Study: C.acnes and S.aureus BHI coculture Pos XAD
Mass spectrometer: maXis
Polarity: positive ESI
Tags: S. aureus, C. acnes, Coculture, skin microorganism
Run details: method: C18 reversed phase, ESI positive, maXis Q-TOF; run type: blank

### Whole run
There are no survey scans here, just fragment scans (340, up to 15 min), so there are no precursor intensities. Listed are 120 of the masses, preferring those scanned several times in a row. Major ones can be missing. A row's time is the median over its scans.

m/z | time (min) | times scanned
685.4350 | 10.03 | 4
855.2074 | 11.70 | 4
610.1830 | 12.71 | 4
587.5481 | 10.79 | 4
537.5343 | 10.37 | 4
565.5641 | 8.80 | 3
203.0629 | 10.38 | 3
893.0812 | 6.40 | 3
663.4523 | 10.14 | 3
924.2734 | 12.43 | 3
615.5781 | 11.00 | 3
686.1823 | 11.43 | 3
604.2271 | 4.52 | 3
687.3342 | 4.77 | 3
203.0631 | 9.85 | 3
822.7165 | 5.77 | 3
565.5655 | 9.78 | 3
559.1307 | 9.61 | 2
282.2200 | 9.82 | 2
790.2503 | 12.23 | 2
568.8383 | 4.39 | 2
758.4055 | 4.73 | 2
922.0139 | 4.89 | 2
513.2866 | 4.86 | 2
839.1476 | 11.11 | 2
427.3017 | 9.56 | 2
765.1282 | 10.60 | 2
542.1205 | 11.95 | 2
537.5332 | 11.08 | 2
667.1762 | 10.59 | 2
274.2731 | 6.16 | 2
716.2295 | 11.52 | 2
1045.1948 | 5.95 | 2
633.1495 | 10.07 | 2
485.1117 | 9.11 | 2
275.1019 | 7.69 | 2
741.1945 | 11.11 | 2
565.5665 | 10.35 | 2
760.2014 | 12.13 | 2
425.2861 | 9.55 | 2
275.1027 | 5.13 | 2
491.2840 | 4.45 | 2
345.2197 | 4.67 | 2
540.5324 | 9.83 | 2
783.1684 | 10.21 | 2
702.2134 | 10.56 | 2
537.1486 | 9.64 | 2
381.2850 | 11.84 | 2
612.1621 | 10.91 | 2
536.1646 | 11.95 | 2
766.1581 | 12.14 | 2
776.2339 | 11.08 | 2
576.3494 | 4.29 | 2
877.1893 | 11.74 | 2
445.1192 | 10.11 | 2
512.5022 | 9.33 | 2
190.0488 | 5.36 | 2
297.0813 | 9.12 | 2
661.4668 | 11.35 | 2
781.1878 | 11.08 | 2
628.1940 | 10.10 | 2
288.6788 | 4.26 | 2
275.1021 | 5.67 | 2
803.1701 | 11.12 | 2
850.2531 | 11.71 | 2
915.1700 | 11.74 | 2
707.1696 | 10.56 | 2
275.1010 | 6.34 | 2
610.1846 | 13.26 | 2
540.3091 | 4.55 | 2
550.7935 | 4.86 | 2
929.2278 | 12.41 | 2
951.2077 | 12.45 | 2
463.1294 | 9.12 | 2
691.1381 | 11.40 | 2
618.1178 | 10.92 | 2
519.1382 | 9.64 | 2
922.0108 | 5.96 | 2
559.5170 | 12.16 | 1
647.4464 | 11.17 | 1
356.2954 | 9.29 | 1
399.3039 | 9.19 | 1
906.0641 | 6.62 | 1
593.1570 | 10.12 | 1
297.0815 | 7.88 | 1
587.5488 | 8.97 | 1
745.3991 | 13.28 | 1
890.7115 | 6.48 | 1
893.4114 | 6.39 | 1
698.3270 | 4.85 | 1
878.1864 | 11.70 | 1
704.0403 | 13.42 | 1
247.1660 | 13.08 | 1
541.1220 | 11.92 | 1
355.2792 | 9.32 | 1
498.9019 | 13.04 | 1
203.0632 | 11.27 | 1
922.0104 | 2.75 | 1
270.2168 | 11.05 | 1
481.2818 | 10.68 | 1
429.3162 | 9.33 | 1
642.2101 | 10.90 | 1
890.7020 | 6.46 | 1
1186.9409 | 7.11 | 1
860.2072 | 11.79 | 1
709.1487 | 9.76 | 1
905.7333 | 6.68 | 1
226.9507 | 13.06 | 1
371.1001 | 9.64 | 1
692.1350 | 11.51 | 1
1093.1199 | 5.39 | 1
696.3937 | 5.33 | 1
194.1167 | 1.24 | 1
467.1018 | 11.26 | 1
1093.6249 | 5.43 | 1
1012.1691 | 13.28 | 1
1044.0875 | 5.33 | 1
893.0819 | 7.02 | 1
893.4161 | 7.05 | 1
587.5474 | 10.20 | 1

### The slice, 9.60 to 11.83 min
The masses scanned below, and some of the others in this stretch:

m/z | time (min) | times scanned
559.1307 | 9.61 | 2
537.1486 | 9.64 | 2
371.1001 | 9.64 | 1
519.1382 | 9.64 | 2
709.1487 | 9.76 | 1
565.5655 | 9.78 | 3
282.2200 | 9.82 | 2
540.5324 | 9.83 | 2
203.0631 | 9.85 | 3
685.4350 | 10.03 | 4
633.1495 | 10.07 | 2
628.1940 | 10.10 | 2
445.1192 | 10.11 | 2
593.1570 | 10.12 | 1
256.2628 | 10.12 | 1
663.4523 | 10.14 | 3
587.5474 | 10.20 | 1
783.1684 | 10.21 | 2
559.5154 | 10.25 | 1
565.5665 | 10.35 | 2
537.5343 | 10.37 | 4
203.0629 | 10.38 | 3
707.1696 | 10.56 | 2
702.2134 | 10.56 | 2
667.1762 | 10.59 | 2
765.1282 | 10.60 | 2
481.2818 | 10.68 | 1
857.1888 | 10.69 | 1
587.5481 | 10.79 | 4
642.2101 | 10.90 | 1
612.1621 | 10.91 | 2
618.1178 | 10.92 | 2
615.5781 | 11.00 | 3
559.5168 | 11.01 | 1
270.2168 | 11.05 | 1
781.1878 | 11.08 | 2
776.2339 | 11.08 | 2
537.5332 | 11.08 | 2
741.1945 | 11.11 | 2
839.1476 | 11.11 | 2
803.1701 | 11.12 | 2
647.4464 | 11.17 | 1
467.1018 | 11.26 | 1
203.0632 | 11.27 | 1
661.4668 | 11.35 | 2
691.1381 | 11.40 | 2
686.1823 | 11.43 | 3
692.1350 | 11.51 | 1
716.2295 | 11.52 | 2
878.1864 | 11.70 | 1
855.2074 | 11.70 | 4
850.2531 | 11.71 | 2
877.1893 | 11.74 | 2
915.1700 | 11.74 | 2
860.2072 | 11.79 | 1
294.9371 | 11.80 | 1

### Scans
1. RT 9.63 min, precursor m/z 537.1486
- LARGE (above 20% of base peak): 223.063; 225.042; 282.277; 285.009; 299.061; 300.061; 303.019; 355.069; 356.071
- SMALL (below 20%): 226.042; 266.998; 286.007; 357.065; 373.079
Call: Likely siloxane background ion. Confidence 0.95.

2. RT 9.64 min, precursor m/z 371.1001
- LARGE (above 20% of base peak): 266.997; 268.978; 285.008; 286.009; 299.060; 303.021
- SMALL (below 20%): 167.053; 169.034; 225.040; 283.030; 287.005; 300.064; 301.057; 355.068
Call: Likely siloxane background ion. Confidence 0.95.

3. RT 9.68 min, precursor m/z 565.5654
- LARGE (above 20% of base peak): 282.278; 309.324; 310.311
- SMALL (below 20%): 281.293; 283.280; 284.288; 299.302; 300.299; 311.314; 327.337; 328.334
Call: [M+H]+ of C36H72N2O2; probably N-[2-(hexadecanoylamino)ethyl]octadecanamide, CCCCCCCCCCCCCCCCCC(=O)NCCNC(=O)CCCCCCCCCCCCCCC or a near isomer. Confidence 0.72.
Peak assignments: 281.293 = C18H37N2+; 282.278 = C18H36NO+; 309.324 = C20H41N2+; 310.311 = C20H40NO+; 327.337 = C20H43N2O+

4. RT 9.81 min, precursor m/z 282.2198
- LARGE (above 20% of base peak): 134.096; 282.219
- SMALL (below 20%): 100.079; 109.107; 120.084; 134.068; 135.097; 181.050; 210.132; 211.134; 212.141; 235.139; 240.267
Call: Ion C20H28N+, likely [M+H]+ of C20H27N; structure open. Confidence 0.87. Likely class: Benzene and substituted derivatives. This scan alone may not settle the call.
Structure candidates for C20H27N [M+H]+, most likely first: N-phenyl-4-(2,4,4-trimethylpentan-2-yl)aniline, CC(C)(C)CC(C)(C)c1ccc(Nc2ccccc2)cc1 0.26; DBDPA, CC(C)(C)c1ccc(Nc2ccc(C(C)(C)C)cc2)cc1 0.03; other 0.71
Peak assignments: 134.096 = C9H12N+; 211.134 = C15H17N+•; 212.141 = C15H18N+; 282.219 = C20H28N+ (precursor)

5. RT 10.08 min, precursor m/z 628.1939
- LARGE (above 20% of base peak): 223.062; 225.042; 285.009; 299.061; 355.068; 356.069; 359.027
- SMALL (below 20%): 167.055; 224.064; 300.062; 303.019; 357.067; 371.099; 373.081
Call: Likely siloxane background ion. Confidence 0.95.

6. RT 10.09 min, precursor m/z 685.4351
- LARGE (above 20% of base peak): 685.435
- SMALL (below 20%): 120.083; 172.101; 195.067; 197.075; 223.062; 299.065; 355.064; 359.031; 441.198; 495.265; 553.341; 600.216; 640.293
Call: Ion formula probably C42H63NaO4P+. Another ion of the same compound would help confirm this.

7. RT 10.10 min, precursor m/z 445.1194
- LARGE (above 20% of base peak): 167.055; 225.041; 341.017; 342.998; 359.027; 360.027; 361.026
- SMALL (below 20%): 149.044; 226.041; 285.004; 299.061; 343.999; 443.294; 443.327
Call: Likely siloxane background ion. Confidence 0.95.

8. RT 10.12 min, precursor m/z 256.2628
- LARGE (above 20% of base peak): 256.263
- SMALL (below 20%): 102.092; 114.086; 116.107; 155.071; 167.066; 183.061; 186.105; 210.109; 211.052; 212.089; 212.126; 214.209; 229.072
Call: Ion formula probably C16H34NO+.

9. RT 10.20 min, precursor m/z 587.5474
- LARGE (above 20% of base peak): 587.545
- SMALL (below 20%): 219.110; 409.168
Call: Composition C36H72N2NaO2+; not identified further. Another ion of the same compound would help confirm this.

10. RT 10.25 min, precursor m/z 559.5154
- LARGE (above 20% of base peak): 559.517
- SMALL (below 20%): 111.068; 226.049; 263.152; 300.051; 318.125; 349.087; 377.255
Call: Composition C34H68N2NaO2+; not identified further. Another ion of the same compound would help confirm this.

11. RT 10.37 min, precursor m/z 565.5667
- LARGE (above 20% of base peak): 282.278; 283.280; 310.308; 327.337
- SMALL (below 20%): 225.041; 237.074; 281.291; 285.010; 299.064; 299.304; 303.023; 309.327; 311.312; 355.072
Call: [M+H]+ of C36H72N2O2; probably N-[2-(hexadecanoylamino)ethyl]octadecanamide, CCCCCCCCCCCCCCCCCC(=O)NCCNC(=O)CCCCCCCCCCCCCCC or a near isomer. Confidence 0.74. Likely class: Fatty Acyls. This scan alone may not settle the call.
Peak assignments: 282.278 = C18H36NO+; 299.304 = C18H39N2O+; 309.327 = C20H41N2+; 310.308 = C20H40NO+; 327.337 = C20H43N2O+

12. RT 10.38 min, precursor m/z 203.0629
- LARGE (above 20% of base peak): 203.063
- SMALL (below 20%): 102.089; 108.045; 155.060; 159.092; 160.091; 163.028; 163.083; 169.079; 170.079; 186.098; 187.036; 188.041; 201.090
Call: Ion C11H11N2S+, likely [M+H]+ of C11H10N2S; structure open.

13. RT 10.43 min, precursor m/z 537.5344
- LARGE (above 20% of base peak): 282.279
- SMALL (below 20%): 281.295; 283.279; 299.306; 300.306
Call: [M+H]+ of C34H68N2O2; a weak lead is N-[2-(hexadecanoylamino)ethyl]hexadecanamide, CCCCCCCCCCCCCCCC(=O)NCCNC(=O)CCCCCCCCCCCCCCC or something close to it. Confidence 0.68. Likely class: Fatty Acyls.
Peak assignments: 281.295 = C18H37N2+; 282.279 = C18H36NO+; 299.306 = C18H39N2O+

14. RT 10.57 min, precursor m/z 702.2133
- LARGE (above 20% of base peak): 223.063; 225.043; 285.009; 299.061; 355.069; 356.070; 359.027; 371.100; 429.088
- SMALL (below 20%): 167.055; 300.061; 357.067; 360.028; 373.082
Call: Likely siloxane background ion. Confidence 0.95.

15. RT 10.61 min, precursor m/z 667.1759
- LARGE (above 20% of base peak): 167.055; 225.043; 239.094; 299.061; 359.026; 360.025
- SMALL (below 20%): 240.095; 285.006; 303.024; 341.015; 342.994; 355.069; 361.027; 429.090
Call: Likely siloxane background ion. Confidence 0.95.

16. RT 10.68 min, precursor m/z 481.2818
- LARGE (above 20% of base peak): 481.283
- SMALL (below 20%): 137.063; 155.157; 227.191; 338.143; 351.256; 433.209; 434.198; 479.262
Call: Ion formula probably C28H43NaO3P+. Another ion of the same compound would help confirm this.

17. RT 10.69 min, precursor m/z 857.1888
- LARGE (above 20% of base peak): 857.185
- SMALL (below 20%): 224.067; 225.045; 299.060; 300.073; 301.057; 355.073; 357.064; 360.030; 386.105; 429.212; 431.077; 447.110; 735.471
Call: Likely siloxane background ion. This scan alone may not settle the call. Confidence 0.93.

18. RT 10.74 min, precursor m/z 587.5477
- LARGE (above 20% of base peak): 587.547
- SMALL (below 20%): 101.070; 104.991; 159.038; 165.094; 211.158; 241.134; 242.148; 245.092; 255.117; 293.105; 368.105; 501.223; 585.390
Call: Ion formula probably C36H72N2NaO2+. Another ion of the same compound would help confirm this.

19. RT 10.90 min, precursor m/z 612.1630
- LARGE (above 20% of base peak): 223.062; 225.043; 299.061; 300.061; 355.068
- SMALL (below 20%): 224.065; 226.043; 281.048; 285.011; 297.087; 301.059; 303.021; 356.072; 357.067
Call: Likely siloxane background ion. Confidence 0.95.

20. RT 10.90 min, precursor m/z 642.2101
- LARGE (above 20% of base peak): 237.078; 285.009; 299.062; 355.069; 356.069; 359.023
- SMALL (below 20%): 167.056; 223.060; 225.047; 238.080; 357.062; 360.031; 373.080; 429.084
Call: Likely siloxane background ion. Confidence 0.95.

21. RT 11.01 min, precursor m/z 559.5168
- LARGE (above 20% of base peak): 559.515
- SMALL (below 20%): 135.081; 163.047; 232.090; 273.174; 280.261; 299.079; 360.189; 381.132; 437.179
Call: Composition C34H68N2NaO2+; not identified further. Another ion of the same compound would help confirm this.

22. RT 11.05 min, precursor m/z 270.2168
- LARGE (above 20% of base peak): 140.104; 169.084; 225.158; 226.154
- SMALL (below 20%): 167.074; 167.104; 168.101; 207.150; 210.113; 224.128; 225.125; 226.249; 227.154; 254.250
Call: Composition C14H28N3O2+; not identified further. This scan alone may not settle the call. Confidence 0.91.
Peak assignments: 167.104 = C8H13N3O+•; 168.101 = C9H14NO2+; 225.158 = C12H21N2O2+; 226.154 = C11H20N3O2+

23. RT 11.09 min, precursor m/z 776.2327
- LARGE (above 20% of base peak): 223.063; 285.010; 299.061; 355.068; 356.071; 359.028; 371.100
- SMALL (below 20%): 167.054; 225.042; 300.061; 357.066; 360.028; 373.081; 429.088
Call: Likely siloxane background ion. Confidence 0.95.

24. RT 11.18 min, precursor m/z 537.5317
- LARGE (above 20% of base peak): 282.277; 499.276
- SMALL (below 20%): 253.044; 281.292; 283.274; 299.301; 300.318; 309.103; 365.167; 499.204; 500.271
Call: [M+H]+ of C34H68N2O2; a weak lead is N-[2-(hexadecanoylamino)ethyl]hexadecanamide, CCCCCCCCCCCCCCCC(=O)NCCNC(=O)CCCCCCCCCCCCCCC or something close to it. This scan alone may not settle the call. Confidence 0.70.
Peak assignments: 282.277 = C18H36NO+; 283.274 = C17H35N2O+

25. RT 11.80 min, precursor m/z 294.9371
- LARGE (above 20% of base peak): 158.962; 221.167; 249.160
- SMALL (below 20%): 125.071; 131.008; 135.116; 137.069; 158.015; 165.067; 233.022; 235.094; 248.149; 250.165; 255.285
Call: No formula scored well. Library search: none.

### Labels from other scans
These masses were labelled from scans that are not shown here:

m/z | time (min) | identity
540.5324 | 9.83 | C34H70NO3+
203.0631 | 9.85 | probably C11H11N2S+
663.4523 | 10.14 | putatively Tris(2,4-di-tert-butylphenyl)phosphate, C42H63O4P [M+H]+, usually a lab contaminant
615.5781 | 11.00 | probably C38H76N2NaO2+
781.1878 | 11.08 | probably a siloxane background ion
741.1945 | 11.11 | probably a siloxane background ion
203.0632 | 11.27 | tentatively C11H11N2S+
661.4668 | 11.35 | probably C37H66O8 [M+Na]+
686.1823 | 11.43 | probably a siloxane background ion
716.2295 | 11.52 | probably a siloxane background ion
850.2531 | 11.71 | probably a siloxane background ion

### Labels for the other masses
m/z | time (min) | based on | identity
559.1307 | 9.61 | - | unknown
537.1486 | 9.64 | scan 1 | probably a siloxane background ion
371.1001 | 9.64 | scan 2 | probably a siloxane background ion
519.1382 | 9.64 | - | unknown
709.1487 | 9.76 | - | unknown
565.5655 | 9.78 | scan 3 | likely N-[2-(hexadecanoylamino)ethyl]octadecanamide or an isomer, C36H72N2O2 [M+H]+, usually a lab contaminant
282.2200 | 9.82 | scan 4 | probably C20H27N [M+H]+
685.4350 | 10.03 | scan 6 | tentatively C42H63NaO4P+
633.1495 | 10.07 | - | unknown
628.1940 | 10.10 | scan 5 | probably a siloxane background ion
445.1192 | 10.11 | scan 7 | probably a siloxane background ion
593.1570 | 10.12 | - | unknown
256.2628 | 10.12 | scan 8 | tentatively C16H34NO+
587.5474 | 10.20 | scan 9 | probably C36H72N2NaO2+
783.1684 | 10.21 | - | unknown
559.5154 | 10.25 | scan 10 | probably C34H68N2NaO2+
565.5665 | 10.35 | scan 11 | likely N-[2-(hexadecanoylamino)ethyl]octadecanamide or an isomer, C36H72N2O2 [M+H]+, usually a lab contaminant
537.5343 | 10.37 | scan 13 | tentatively N-[2-(hexadecanoylamino)ethyl]hexadecanamide or an isomer, C34H68N2O2 [M+H]+, usually a lab contaminant
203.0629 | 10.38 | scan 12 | probably C11H10N2S [M+H]+
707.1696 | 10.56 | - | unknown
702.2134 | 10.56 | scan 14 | probably a siloxane background ion
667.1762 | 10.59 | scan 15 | probably a siloxane background ion
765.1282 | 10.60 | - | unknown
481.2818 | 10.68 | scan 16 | tentatively C28H43NaO3P+
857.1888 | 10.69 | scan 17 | probably a siloxane background ion
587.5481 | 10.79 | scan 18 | tentatively C36H72N2NaO2+
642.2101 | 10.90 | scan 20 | probably a siloxane background ion
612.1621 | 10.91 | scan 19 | probably a siloxane background ion
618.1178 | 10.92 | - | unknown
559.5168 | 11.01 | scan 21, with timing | probably [M+Na]+ of the molecule that gives 537.5332 (tentatively N-[2-(hexadecanoylamino)ethyl]hexadecanamide or an isomer), usually a lab contaminant
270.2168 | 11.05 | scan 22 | probably C14H28N3O2+
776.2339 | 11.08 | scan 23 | probably a siloxane background ion
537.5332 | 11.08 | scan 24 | tentatively N-[2-(hexadecanoylamino)ethyl]hexadecanamide or an isomer, C34H68N2O2 [M+H]+, usually a lab contaminant
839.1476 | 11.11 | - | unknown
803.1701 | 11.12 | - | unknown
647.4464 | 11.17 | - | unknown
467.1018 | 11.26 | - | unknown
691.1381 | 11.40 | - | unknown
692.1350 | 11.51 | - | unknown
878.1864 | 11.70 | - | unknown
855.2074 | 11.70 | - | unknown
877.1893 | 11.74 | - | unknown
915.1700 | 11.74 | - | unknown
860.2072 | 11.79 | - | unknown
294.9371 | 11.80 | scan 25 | unknown

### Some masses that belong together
- At 11.08 min, 2 masses probably come from one molecule, tentatively N-[2-(hexadecanoylamino)ethyl]hexadecanamide or an isomer (C34H68N2O2), usually a lab contaminant: 537.5332 [M+H]+ and 559.5168 [M+Na]+.